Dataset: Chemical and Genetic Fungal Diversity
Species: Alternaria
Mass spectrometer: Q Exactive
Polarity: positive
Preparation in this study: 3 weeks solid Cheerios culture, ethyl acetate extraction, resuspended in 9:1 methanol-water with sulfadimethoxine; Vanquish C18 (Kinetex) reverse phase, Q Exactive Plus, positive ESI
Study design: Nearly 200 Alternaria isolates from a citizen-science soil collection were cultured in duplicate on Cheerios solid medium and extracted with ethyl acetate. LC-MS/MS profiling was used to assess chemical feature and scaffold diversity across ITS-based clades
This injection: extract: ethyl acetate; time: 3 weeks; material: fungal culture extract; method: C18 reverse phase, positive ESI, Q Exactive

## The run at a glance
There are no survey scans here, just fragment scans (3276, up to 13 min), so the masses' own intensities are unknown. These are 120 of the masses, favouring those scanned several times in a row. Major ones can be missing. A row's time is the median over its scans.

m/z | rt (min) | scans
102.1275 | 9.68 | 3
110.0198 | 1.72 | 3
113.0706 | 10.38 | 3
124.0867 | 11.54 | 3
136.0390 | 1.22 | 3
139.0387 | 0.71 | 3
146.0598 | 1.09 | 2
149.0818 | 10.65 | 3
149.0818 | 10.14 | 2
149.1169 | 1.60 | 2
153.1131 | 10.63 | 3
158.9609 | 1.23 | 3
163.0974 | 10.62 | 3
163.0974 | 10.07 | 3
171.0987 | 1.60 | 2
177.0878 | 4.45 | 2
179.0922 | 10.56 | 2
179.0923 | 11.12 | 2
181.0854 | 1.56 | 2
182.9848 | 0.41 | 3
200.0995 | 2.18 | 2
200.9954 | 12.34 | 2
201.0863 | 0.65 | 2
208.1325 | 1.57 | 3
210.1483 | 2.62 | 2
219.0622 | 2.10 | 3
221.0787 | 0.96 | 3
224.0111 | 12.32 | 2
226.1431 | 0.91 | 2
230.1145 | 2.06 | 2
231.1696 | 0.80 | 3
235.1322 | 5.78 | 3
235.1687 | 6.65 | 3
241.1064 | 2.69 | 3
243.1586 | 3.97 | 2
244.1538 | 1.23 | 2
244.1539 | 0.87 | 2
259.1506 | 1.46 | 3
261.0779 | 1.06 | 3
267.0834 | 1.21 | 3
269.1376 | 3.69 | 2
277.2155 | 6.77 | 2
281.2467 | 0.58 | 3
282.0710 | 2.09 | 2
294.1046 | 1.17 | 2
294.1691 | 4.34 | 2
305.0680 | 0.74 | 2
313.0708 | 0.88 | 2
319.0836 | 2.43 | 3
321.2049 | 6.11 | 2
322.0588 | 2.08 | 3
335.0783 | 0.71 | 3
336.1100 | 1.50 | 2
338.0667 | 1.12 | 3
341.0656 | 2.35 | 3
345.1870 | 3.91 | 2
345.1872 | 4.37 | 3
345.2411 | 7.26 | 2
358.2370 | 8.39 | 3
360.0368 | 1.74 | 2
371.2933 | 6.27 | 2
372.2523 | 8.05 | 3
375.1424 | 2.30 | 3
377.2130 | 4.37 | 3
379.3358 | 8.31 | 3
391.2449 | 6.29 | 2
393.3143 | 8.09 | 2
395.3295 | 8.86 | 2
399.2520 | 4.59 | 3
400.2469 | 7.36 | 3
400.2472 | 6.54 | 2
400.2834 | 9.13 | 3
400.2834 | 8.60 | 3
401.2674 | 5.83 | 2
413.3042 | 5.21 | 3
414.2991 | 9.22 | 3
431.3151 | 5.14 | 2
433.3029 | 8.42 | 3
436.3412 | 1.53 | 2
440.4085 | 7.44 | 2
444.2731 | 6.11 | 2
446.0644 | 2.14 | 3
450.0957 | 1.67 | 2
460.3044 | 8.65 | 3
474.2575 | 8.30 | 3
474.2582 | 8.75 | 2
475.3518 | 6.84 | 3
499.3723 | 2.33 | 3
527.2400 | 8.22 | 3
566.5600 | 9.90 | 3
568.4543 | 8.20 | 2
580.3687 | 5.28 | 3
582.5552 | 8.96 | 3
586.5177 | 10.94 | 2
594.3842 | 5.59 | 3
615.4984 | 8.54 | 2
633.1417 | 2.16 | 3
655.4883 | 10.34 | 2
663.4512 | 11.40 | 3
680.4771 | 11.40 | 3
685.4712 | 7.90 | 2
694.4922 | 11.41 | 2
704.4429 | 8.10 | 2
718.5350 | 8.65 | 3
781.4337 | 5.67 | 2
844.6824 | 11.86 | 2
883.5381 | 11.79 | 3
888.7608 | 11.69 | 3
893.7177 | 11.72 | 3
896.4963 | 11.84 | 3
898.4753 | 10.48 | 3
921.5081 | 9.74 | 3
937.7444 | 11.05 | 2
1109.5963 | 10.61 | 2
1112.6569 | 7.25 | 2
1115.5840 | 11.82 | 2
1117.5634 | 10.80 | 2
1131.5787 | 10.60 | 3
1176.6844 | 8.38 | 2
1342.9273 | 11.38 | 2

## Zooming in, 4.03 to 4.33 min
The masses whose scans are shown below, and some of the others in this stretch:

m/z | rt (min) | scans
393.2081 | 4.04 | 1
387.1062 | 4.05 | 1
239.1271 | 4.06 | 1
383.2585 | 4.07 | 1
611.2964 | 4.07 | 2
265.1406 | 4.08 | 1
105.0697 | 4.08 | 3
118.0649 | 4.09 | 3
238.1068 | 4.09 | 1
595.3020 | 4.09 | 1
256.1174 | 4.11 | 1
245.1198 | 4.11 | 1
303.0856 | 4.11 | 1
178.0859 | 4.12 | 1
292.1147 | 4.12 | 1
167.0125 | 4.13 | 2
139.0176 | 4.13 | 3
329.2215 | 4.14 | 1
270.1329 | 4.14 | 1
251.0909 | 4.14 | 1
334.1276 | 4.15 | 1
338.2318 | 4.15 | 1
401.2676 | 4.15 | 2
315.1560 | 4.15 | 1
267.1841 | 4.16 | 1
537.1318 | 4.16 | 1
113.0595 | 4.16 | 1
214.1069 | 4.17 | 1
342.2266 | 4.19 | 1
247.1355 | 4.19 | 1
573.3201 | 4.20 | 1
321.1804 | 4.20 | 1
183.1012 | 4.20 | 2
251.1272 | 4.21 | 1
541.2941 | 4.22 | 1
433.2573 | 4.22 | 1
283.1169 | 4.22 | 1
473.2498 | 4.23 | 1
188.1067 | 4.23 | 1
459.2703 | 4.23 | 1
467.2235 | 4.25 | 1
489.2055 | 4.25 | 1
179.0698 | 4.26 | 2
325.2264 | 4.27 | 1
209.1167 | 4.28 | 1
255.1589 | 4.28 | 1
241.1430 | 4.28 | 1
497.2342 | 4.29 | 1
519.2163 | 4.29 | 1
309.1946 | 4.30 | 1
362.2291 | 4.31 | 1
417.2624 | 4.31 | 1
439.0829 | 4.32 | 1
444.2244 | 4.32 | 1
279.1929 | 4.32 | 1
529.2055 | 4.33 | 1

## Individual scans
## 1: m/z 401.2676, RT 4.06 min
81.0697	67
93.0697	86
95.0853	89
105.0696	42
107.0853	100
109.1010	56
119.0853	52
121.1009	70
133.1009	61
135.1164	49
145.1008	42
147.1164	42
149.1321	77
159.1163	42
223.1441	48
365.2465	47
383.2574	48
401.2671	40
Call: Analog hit: terpestacin | CC1=CCC2(C)C(=O)C(=O)C(=C(C)CO)C2CCC(C)C(O)CCC(C)=CCC1 | [M+H]+ | delta -2.0157 | -H2. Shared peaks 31, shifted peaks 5. Ion C25H37O4+, neutral C25H36O4. Suggests two fewer hydrogens (one more ring or double bond). The formula is firmer than the structure.
Peak formulas, by exact mass:
- m/z 401.2671 precursor
- m/z 383.2574 C25H35O3+ (H2O lost)
- m/z 365.2465 C25H33O2+ (2 H2O lost)
- m/z 159.1163 C12H15+
- m/z 149.1321 C11H17+
- m/z 147.1164 C11H15+
- m/z 145.1008 C11H13+
- m/z 135.1164 C10H15+
- m/z 133.1009 C10H13+
- m/z 121.1009 C9H13+
- m/z 119.0853 C9H11+
- m/z 109.1010 C8H13+
- m/z 107.0853 C8H11+
- m/z 105.0696 C8H9+
- m/z 95.0853 C7H11+
- m/z 93.0697 C7H9+
- m/z 81.0697 C6H9+

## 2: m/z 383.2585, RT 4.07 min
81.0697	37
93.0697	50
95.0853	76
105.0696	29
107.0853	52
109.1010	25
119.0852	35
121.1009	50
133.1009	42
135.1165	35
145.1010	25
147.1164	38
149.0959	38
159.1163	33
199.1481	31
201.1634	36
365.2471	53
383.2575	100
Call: Appears at about the same time as scan 1, and together they fit one molecule, C25H36O4, as [M+H]+ there and [M+H-H2O]+ here. From this scan alone: Mass differences fit H2O to 365.2471. Fragments with one fitting formula: 159.1163 C12H15+, 149.0959 C10H13O+, 147.1164 C11H15+, 145.1010 C11H13+, 135.1165 C10H15+, 133.1009 C10H13+, 121.1009 C9H13+, 119.0852 C9H11+, 109.1010 C8H13+, 107.0853 C8H11+, 105.0696 C8H9+, 95.0853 C7H11+, 93.0697 C7H9+, 81.0697 C6H9+.

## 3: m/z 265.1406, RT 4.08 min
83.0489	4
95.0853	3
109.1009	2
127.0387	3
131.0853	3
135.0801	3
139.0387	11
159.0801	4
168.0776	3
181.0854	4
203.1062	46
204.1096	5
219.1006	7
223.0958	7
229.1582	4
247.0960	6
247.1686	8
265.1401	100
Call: Ion formula C13H22NaO4+; adduct and structure open. This ion alone may not settle the call.

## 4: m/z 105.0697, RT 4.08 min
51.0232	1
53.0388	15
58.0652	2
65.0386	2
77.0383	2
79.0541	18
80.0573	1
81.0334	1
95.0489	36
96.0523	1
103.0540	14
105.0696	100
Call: Ion formula C8H9+; adduct and structure open.

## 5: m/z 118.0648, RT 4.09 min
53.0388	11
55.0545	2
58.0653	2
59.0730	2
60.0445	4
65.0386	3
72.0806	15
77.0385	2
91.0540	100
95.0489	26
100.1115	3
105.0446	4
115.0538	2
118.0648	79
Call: Ion formula C8H8N+; adduct and structure open. Estimated probability 1.00.
Peak formulas, by exact mass:
- m/z 118.0648 precursor
- m/z 91.0540 C7H7+ (HCN lost)
- m/z 53.0388 C4H5+ (C4H3N lost)

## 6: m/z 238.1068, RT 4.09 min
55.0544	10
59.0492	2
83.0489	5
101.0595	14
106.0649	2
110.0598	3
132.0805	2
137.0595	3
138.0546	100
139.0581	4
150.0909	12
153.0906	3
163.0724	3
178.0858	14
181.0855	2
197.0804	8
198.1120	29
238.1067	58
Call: Ion C12H16NO4+, likely [M]+ of C12H16NO4; structure open. Estimated probability 0.79.
Possible structures for C12H16NO4 [M]+ (probability):
- COC(=O)c1ccc[n+](CCCCC(=O)O)c1 (in silico), p=0.12
- none of these, p=0.88
Peak formulas, by exact mass:
- m/z 238.1067 precursor
- m/z 197.0804 C10H13O4+ (C2H3N lost)
- m/z 178.0858 C10H12NO2+ (C2H4O2 lost)
- m/z 150.0909 C9H12NO+ (C3H4O3 lost)
- m/z 138.0546 C7H8NO2+ (C5H8O2 lost)
- m/z 101.0595 C5H9O2+ (C7H7NO2 lost)
- m/z 83.0489 C5H7O+ (C7H9NO3 lost)
- m/z 55.0544 C4H7+ (C8H9NO4 lost)

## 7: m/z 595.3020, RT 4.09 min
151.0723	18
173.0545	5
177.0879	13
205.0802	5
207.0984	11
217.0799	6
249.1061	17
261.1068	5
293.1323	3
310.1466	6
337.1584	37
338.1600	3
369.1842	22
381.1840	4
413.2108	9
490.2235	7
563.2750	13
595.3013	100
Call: Ion formula probably C36H44NaO6+. This ion alone may not settle the call. Estimated probability 0.69.
Peak formulas, by exact mass:
- m/z 595.3013 precursor
- m/z 563.2750 C35H40NaO5+ (CH4O lost)
- m/z 413.2108 C28H29O3+ (C8H15NaO3 lost)
- m/z 381.1840 C27H25O2+
- m/z 369.1842 C26H25O2+
- m/z 337.1584 C25H21O+
- m/z 293.1323 C23H17+
- m/z 207.0984 C10H16NaO3+
- m/z 177.0879 C9H14NaO2+
- m/z 151.0723 C7H12NaO2+

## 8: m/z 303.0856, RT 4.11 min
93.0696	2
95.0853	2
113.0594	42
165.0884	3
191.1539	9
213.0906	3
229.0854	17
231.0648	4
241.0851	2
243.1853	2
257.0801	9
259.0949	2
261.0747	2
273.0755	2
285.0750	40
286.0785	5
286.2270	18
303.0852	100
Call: Ion C16H15O6+, likely [M+H]+ of C16H14O6; structure open. Estimated probability 0.87.
Peak formulas, by exact mass:
- m/z 303.0852 precursor
- m/z 285.0750 C16H13O5+ (H2O lost)
- m/z 273.0755 C15H13O5+ (CH2O lost)
- m/z 261.0747 C14H13O5+ (C2H2O lost)
- m/z 259.0949 C15H15O4+ (CO2 lost)
- m/z 257.0801 C15H13O4+ (CH2O2 lost)
- m/z 241.0851 C15H13O3+ (CH2O3 lost)
- m/z 231.0648 C13H11O4+ (C3H4O2 lost)
- m/z 229.0854 C14H13O3+ (C2H2O3 lost)
- m/z 213.0906 C14H13O2+ (C2H2O4 lost)
- m/z 113.0594 C6H9O2+ (C10H6O4 lost)
- m/z 93.0696 C7H9+

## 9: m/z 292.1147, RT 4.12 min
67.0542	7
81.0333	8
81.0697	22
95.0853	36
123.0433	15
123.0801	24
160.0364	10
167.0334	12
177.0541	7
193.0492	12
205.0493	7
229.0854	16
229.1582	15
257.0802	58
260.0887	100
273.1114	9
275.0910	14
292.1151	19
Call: Ion C13H19NNaO5+, likely [M+Na]+ of C13H19NO5; structure open. Estimated probability 0.76.
Peak formulas, by exact mass:
- m/z 292.1151 precursor
- m/z 260.0887 C12H15NNaO4+ (CH4O lost)
- m/z 205.0493 C11H9O4+
- m/z 193.0492 C10H9O4+
- m/z 177.0541 C10H9O3+
- m/z 167.0334 C8H7O4+ (C5H12NNaO lost)
- m/z 160.0364 C7H7NNaO2+ (C6H12O3 lost)
- m/z 123.0801 C8H11O+ (C5H8NNaO4 lost)
- m/z 123.0433 C7H7O2+ (C6H12NNaO3 lost)
- m/z 95.0853 C7H11+ (C6H8NNaO5 lost)
- m/z 81.0697 C6H9+
- m/z 81.0333 C5H5O+
- m/z 67.0542 C5H7+

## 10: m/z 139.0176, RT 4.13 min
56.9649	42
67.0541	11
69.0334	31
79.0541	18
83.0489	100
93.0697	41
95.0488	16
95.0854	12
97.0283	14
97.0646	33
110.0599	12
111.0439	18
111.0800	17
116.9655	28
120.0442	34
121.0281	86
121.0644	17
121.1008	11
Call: Probably not a sample metabolite as such: calcium adduct ion, CaC4H7N2O+. A better scan would help confirm this. Estimated probability 0.77.

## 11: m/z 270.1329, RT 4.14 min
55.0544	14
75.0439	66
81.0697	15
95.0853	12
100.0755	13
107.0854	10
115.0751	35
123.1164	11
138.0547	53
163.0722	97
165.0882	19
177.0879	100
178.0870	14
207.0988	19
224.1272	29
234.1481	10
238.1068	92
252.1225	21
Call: Appears at about the same time as scan 9, and together they fit one molecule, C13H19NO5, as [M+Na]+ there and [M+H]+ here. That would make the ion C13H20NO5+.
Peak formulas, by exact mass:
- m/z 252.1225 C13H18NO4+ (H2O lost)
- m/z 238.1068 C12H16NO4+ (CH4O lost)
- m/z 224.1272 C12H18NO3+ (CH2O2 lost)
- m/z 138.0547 C7H8NO2+ (C6H12O3 lost)
- m/z 123.1164 C9H15+ (C4H5NO5 lost)
- m/z 115.0751 C6H11O2+ (C7H9NO3 lost)
- m/z 107.0854 C8H11+ (C5H9NO5 lost)
- m/z 100.0755 C5H10NO+ (C8H10O4 lost)
- m/z 95.0853 C7H11+ (C6H9NO5 lost)
- m/z 81.0697 C6H9+ (C7H11NO5 lost)
- m/z 75.0439 C3H7O2+ (C10H13NO3 lost)
- m/z 55.0544 C4H7+

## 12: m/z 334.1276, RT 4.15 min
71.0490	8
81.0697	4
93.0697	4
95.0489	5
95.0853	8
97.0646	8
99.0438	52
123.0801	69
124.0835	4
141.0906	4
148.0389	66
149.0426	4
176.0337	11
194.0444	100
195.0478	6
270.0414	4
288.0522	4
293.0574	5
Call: Ion formula C17H20NO6+; adduct and structure open. Estimated probability 0.96.
Peak formulas, by exact mass:
- m/z 194.0444 C9H8NO4+ (C8H12O2 lost)
- m/z 176.0337 C9H6NO3+ (C8H14O3 lost)
- m/z 148.0389 C8H6NO2+ (C9H14O4 lost)
- m/z 123.0801 C8H11O+
- m/z 99.0438 C5H7O2+
- m/z 97.0646 C6H9O+
- m/z 95.0853 C7H11+
- m/z 95.0489 C6H7O+
- m/z 93.0697 C7H9+
- m/z 81.0697 C6H9+
- m/z 71.0490 C4H7O+

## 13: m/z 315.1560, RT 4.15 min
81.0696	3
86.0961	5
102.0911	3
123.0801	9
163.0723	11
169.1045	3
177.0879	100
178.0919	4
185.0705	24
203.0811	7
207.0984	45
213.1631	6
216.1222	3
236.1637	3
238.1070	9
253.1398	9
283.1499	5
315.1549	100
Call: Ion formula probably C17H24NaO4+. This ion alone may not settle the call. Estimated probability 0.79.
Peak formulas, by exact mass:
- m/z 315.1549 precursor
- m/z 213.1631 C16H21+ (CH3NaO4 lost)
- m/z 207.0984 C10H16NaO3+ (C7H8O lost)
- m/z 177.0879 C9H14NaO2+ (C8H10O2 lost)
- m/z 163.0723 C8H12NaO2+ (C9H12O2 lost)
- m/z 123.0801 C8H11O+ (C9H13NaO3 lost)

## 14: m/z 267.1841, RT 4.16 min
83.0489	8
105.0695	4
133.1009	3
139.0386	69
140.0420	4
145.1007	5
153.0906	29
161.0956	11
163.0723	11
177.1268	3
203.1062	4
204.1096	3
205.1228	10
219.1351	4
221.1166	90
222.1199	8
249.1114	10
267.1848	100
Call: Fragments with one fitting formula: 145.1007 C11H13+.

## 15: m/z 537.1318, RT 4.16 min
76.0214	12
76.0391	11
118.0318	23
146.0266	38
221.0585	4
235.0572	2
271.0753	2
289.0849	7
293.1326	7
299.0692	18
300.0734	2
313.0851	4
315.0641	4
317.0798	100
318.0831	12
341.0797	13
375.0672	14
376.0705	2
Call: Ion formula probably C27H25N2O8S+. Estimated probability 0.51.
Peak formulas, by exact mass:
- m/z 375.0672 C22H15O4S+ (C5H10N2O4 lost)
- m/z 146.0266 C5H8NO2S+
- m/z 118.0318 C4H8NOS+
- m/z 76.0391 C2H6NO2+
- m/z 76.0214 C2H6NS+

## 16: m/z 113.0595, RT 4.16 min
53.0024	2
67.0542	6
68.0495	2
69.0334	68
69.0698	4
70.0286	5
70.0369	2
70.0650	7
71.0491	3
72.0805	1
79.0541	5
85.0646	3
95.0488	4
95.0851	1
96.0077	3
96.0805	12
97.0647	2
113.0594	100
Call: Ion formula C6H9O2+; adduct and structure open. Estimated probability 1.00.
Possible structures for C6H10O3 [M+H-H2O]+ (probability):
- (Hydroxyethyl)methacrylate, C=C(C)C(=O)OCCO, p=0.39
- none of these, p=0.61
Peak formulas, by exact mass:
- m/z 113.0594 precursor
- m/z 95.0488 C6H7O+ (H2O lost)
- m/z 85.0646 C5H9O+ (CO lost)
- m/z 71.0491 C4H7O+ (C2H2O lost)
- m/z 69.0698 C5H9+ (CO2 lost)
- m/z 69.0334 C4H5O+ (C2H4O lost)
- m/z 67.0542 C5H7+ (CH2O2 lost)

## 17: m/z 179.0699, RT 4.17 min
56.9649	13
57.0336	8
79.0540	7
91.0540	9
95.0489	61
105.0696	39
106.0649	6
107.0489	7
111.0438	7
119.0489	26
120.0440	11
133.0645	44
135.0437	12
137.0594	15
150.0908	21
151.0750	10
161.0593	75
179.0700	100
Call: Ion C10H11O3+, likely [M+H]+ of C10H10O3; structure open. Estimated probability 0.86.
Peak formulas, by exact mass:
- m/z 179.0700 precursor
- m/z 161.0593 C10H9O2+ (H2O lost)
- m/z 151.0750 C9H11O2+ (CO lost)
- m/z 137.0594 C8H9O2+ (C2H2O lost)
- m/z 135.0437 C8H7O2+ (C2H4O lost)
- m/z 133.0645 C9H9O+ (CH2O2 lost)
- m/z 119.0489 C8H7O+ (C2H4O2 lost)
- m/z 111.0438 C6H7O2+ (C4H4O lost)
- m/z 107.0489 C7H7O+ (C3H4O2 lost)
- m/z 105.0696 C8H9+ (C2H2O3 lost)
- m/z 95.0489 C6H7O+ (C4H4O2 lost)
- m/z 91.0540 C7H7+ (C3H4O3 lost)
- m/z 79.0540 C6H7+ (C4H4O3 lost)
- m/z 57.0336 C3H5O+ (C7H6O2 lost)

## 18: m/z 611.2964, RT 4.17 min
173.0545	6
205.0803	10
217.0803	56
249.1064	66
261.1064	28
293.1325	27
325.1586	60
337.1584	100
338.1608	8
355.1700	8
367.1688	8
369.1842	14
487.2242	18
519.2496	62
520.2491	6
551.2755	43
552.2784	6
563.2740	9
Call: Mass differences fit C2H4O2 to 551.2755.

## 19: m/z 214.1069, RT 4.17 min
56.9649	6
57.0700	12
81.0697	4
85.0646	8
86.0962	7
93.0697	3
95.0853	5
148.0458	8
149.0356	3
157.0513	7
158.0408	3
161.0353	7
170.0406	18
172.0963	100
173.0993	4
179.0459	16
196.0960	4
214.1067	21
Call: Ion C10H16NO4+, likely [M+H]+ of C10H15NO4; structure open. Estimated probability 0.79.
Peak formulas, by exact mass:
- m/z 214.1067 precursor
- m/z 196.0960 C10H14NO3+ (H2O lost)
- m/z 172.0963 C8H14NO3+ (C2H2O lost)
- m/z 95.0853 C7H11+ (C3H5NO4 lost)
- m/z 86.0962 C5H12N+ (C5H4O4 lost)
- m/z 85.0646 C5H9O+ (C5H7NO3 lost)
- m/z 57.0700 C4H9+ (C6H7NO4 lost)

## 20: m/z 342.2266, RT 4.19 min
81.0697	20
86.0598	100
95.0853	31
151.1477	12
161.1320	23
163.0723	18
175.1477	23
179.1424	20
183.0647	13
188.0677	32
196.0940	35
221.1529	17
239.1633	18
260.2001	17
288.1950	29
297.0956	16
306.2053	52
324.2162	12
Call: Ion C18H32NO5+, likely [M+H]+ of C18H31NO5; structure open. Estimated probability 0.81.
Peak formulas, by exact mass:
- m/z 324.2162 C18H30NO4+ (H2O lost)
- m/z 306.2053 C18H28NO3+ (2 H2O lost)
- m/z 288.1950 C18H26NO2+ (3 H2O lost)
- m/z 260.2001 C17H26NO+
- m/z 239.1633 C14H23O3+ (C4H9NO2 lost)
- m/z 221.1529 C14H21O2+ (C4H11NO3 lost)
- m/z 183.0647 C9H11O4+ (C9H21NO lost)
- m/z 179.1424 C12H19O+ (C6H13NO4 lost)
- m/z 175.1477 C13H19+ (C5H13NO5 lost)
- m/z 161.1320 C12H17+ (C6H15NO5 lost)
- m/z 151.1477 C11H19+ (C7H13NO5 lost)
- m/z 95.0853 C7H11+
- m/z 86.0598 C4H8NO+
- m/z 81.0697 C6H9+

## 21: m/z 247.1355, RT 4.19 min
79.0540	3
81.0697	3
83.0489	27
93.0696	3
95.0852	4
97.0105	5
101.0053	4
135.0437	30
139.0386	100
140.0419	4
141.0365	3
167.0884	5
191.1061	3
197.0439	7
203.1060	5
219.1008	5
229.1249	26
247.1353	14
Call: Ion formula probably C12H23O3S+. A better scan would help confirm this.

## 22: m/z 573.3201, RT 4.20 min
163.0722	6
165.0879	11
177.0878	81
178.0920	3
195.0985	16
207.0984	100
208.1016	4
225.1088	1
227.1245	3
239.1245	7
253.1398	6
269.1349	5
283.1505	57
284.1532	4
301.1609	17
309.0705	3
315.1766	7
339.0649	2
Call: Ion formula probably C36H45O6+. This ion alone may not settle the call. Much of the strong signal is not assigned to this ion.

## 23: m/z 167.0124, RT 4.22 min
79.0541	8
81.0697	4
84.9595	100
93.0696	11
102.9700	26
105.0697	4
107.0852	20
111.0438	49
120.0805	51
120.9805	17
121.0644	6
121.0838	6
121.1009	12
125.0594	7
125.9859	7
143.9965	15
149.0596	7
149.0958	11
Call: Probably not a sample metabolite as such: calcium adduct ion, CaC5H7N2O2+. A better scan would help confirm this. Estimated probability 0.74.

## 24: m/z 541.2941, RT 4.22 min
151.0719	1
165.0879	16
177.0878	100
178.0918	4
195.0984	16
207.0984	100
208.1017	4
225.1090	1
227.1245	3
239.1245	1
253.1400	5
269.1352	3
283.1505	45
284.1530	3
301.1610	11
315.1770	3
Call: Ion formula probably C26H46NaO10+. A better scan would help confirm this. Estimated probability 0.56.
Peak formulas, by exact mass:
- m/z 301.1610 C13H26NaO6+
- m/z 283.1505 C13H24NaO5+
- m/z 253.1400 C12H22NaO4+
- m/z 207.0984 C10H16NaO3+
- m/z 195.0984 C9H16NaO3+
- m/z 177.0878 C9H14NaO2+
- m/z 165.0879 C8H14NaO2+

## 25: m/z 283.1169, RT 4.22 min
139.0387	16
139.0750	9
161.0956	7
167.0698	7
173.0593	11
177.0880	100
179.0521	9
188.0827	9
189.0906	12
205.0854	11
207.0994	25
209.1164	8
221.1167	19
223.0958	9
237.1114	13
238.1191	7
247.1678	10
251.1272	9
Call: Ion C14H19O6+, likely [M+H]+ of C14H18O6; structure open. Much of the strong signal is not assigned to this ion.

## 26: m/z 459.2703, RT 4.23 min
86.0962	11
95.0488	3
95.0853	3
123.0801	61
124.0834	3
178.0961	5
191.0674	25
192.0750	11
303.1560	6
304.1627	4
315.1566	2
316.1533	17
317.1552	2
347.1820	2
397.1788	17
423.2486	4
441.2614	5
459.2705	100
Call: Fragments with one fitting formula: 123.0801 C8H11O+, 95.0853 C7H11+, 86.0962 C5H12N+.

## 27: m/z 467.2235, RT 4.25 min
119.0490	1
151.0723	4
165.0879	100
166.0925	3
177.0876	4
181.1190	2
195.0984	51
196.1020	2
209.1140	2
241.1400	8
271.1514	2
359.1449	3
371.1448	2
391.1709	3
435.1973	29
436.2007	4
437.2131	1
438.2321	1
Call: Ion formula probably C22H36NaO9+. A better scan would help confirm this. Estimated probability 0.70.
Peak formulas, by exact mass:
- m/z 435.1973 C21H32NaO8+ (CH4O lost)
- m/z 241.1400 C11H22NaO4+
- m/z 195.0984 C9H16NaO3+
- m/z 177.0876 C9H14NaO2+
- m/z 165.0879 C8H14NaO2+
- m/z 151.0723 C7H12NaO2+

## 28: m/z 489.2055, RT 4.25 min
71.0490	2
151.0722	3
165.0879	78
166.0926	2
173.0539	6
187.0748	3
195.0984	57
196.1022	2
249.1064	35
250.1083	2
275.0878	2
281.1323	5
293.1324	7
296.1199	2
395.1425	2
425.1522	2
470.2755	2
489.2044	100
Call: No confident match or formula.

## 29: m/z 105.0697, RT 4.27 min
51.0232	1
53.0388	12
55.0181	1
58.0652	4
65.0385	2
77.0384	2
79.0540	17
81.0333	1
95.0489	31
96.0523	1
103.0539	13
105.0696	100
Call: Ion formula C8H9+; adduct and structure open.

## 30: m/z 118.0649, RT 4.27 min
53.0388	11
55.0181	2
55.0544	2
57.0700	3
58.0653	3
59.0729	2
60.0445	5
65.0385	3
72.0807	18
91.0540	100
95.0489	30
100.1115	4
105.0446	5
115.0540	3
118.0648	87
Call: Ion formula C8H8N+; adduct and structure open. Estimated probability 1.00.
Peak formulas, by exact mass:
- m/z 118.0648 precursor
- m/z 91.0540 C7H7+ (HCN lost)
- m/z 53.0388 C4H5+ (C4H3N lost)

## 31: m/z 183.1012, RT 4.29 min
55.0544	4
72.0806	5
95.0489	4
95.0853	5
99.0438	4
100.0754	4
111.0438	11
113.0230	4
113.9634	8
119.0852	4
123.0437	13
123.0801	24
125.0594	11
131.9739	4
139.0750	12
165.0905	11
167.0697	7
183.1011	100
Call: Ion formula C10H15O3+; adduct and structure open. Estimated probability 1.00.
Peak formulas, by exact mass:
- m/z 183.1011 precursor
- m/z 167.0697 C9H11O3+ (CH4 lost)
- m/z 165.0905 C10H13O2+ (H2O lost)
- m/z 139.0750 C8H11O2+ (C2H4O lost)
- m/z 125.0594 C7H9O2+ (C3H6O lost)
- m/z 123.0801 C8H11O+ (C2H4O2 lost)
- m/z 123.0437 C7H7O2+ (C3H8O lost)
- m/z 119.0852 C9H11+ (CH2O2 + H2O lost)
- m/z 113.0230 C5H5O3+ (C5H10 lost)
- m/z 111.0438 C6H7O2+ (C4H8O lost)
- m/z 99.0438 C5H7O2+ (C5H8O lost)
- m/z 95.0853 C7H11+ (C3H4O3 lost)
- m/z 95.0489 C6H7O+ (C4H8O2 lost)
- m/z 55.0544 C4H7+ (C6H8O3 lost)

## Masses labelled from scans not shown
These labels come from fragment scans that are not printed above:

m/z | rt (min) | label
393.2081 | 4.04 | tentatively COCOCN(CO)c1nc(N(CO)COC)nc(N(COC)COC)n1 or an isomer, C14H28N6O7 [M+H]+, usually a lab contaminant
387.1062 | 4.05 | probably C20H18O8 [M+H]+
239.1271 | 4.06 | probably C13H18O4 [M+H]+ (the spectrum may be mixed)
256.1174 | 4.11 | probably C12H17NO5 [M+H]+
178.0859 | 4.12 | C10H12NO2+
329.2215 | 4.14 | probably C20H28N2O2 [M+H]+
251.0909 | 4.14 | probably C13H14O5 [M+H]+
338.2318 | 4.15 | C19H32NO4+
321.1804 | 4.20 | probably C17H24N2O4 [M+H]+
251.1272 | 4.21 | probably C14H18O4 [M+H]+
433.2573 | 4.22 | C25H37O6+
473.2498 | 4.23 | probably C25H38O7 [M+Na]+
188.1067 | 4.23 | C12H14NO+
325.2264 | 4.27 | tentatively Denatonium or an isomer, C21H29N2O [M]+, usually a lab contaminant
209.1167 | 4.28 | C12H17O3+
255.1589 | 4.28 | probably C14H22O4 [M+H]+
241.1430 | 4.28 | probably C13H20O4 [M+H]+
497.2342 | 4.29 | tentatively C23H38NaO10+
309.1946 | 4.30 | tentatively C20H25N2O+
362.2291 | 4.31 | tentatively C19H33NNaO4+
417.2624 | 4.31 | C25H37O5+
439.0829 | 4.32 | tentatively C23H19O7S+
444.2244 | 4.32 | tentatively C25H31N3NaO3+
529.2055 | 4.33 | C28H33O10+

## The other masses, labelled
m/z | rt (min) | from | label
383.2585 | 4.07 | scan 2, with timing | probably [M+H-H2O]+ of the molecule that gives 401.2676 (C25H36O4)
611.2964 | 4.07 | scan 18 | not assigned
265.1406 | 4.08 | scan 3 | probably C13H22NaO4+
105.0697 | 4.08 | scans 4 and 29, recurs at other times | probably C8H9+ (perhaps background, or a peak's tail)
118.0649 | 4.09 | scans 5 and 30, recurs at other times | C8H8N+ (perhaps background, or a peak's tail)
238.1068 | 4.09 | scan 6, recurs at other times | probably C12H16NO4 [M]+ (perhaps background, or a peak's tail)
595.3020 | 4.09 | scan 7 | tentatively C36H44NaO6+
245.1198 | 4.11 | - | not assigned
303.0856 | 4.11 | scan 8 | probably C16H14O6 [M+H]+
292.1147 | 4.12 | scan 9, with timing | probably [M+Na]+ of the molecule that gives 270.1329 (C13H19NO5)
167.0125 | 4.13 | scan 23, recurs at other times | probably a calcium adduct ion (perhaps background, or a peak's tail)
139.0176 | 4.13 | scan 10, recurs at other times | probably a calcium adduct ion (perhaps background, or a peak's tail)
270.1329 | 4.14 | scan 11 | probably C13H19NO5 [M+H]+
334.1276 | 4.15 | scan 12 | C17H20NO6+
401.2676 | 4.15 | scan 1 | probably C25H36O4 [M+H]+
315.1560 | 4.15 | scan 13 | tentatively C17H24NaO4+
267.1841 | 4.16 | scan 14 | not assigned
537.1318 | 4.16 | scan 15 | tentatively C27H25N2O8S+
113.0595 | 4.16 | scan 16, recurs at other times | C6H9O2+ (perhaps background, or a peak's tail)
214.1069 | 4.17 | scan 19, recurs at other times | probably C10H15NO4 [M+H]+ (perhaps background, or a peak's tail)
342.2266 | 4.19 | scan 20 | probably C18H31NO5 [M+H]+
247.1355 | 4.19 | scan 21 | tentatively C12H23O3S+
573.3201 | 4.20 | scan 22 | tentatively C36H45O6+ (the spectrum may be mixed)
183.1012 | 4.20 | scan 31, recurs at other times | C10H15O3+ (perhaps background, or a peak's tail)
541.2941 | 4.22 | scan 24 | tentatively C26H46NaO10+
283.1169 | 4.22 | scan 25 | probably C14H18O6 [M+H]+ (the spectrum may be mixed)
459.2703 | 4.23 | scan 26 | not assigned
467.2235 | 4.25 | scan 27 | tentatively C22H36NaO9+
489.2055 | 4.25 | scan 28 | not assigned
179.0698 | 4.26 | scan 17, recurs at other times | probably C10H10O3 [M+H]+ (perhaps background, or a peak's tail)
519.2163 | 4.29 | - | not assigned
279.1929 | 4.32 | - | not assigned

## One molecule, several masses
- At 4.14 min, 2 masses probably come from one molecule, C13H19NO5: 270.1329 [M+H]+ and 292.1147 [M+Na]+.
- At 4.15 min, 2 masses probably come from one molecule, C25H36O4: 401.2676 [M+H]+ and 383.2585 [M+H-H2O]+.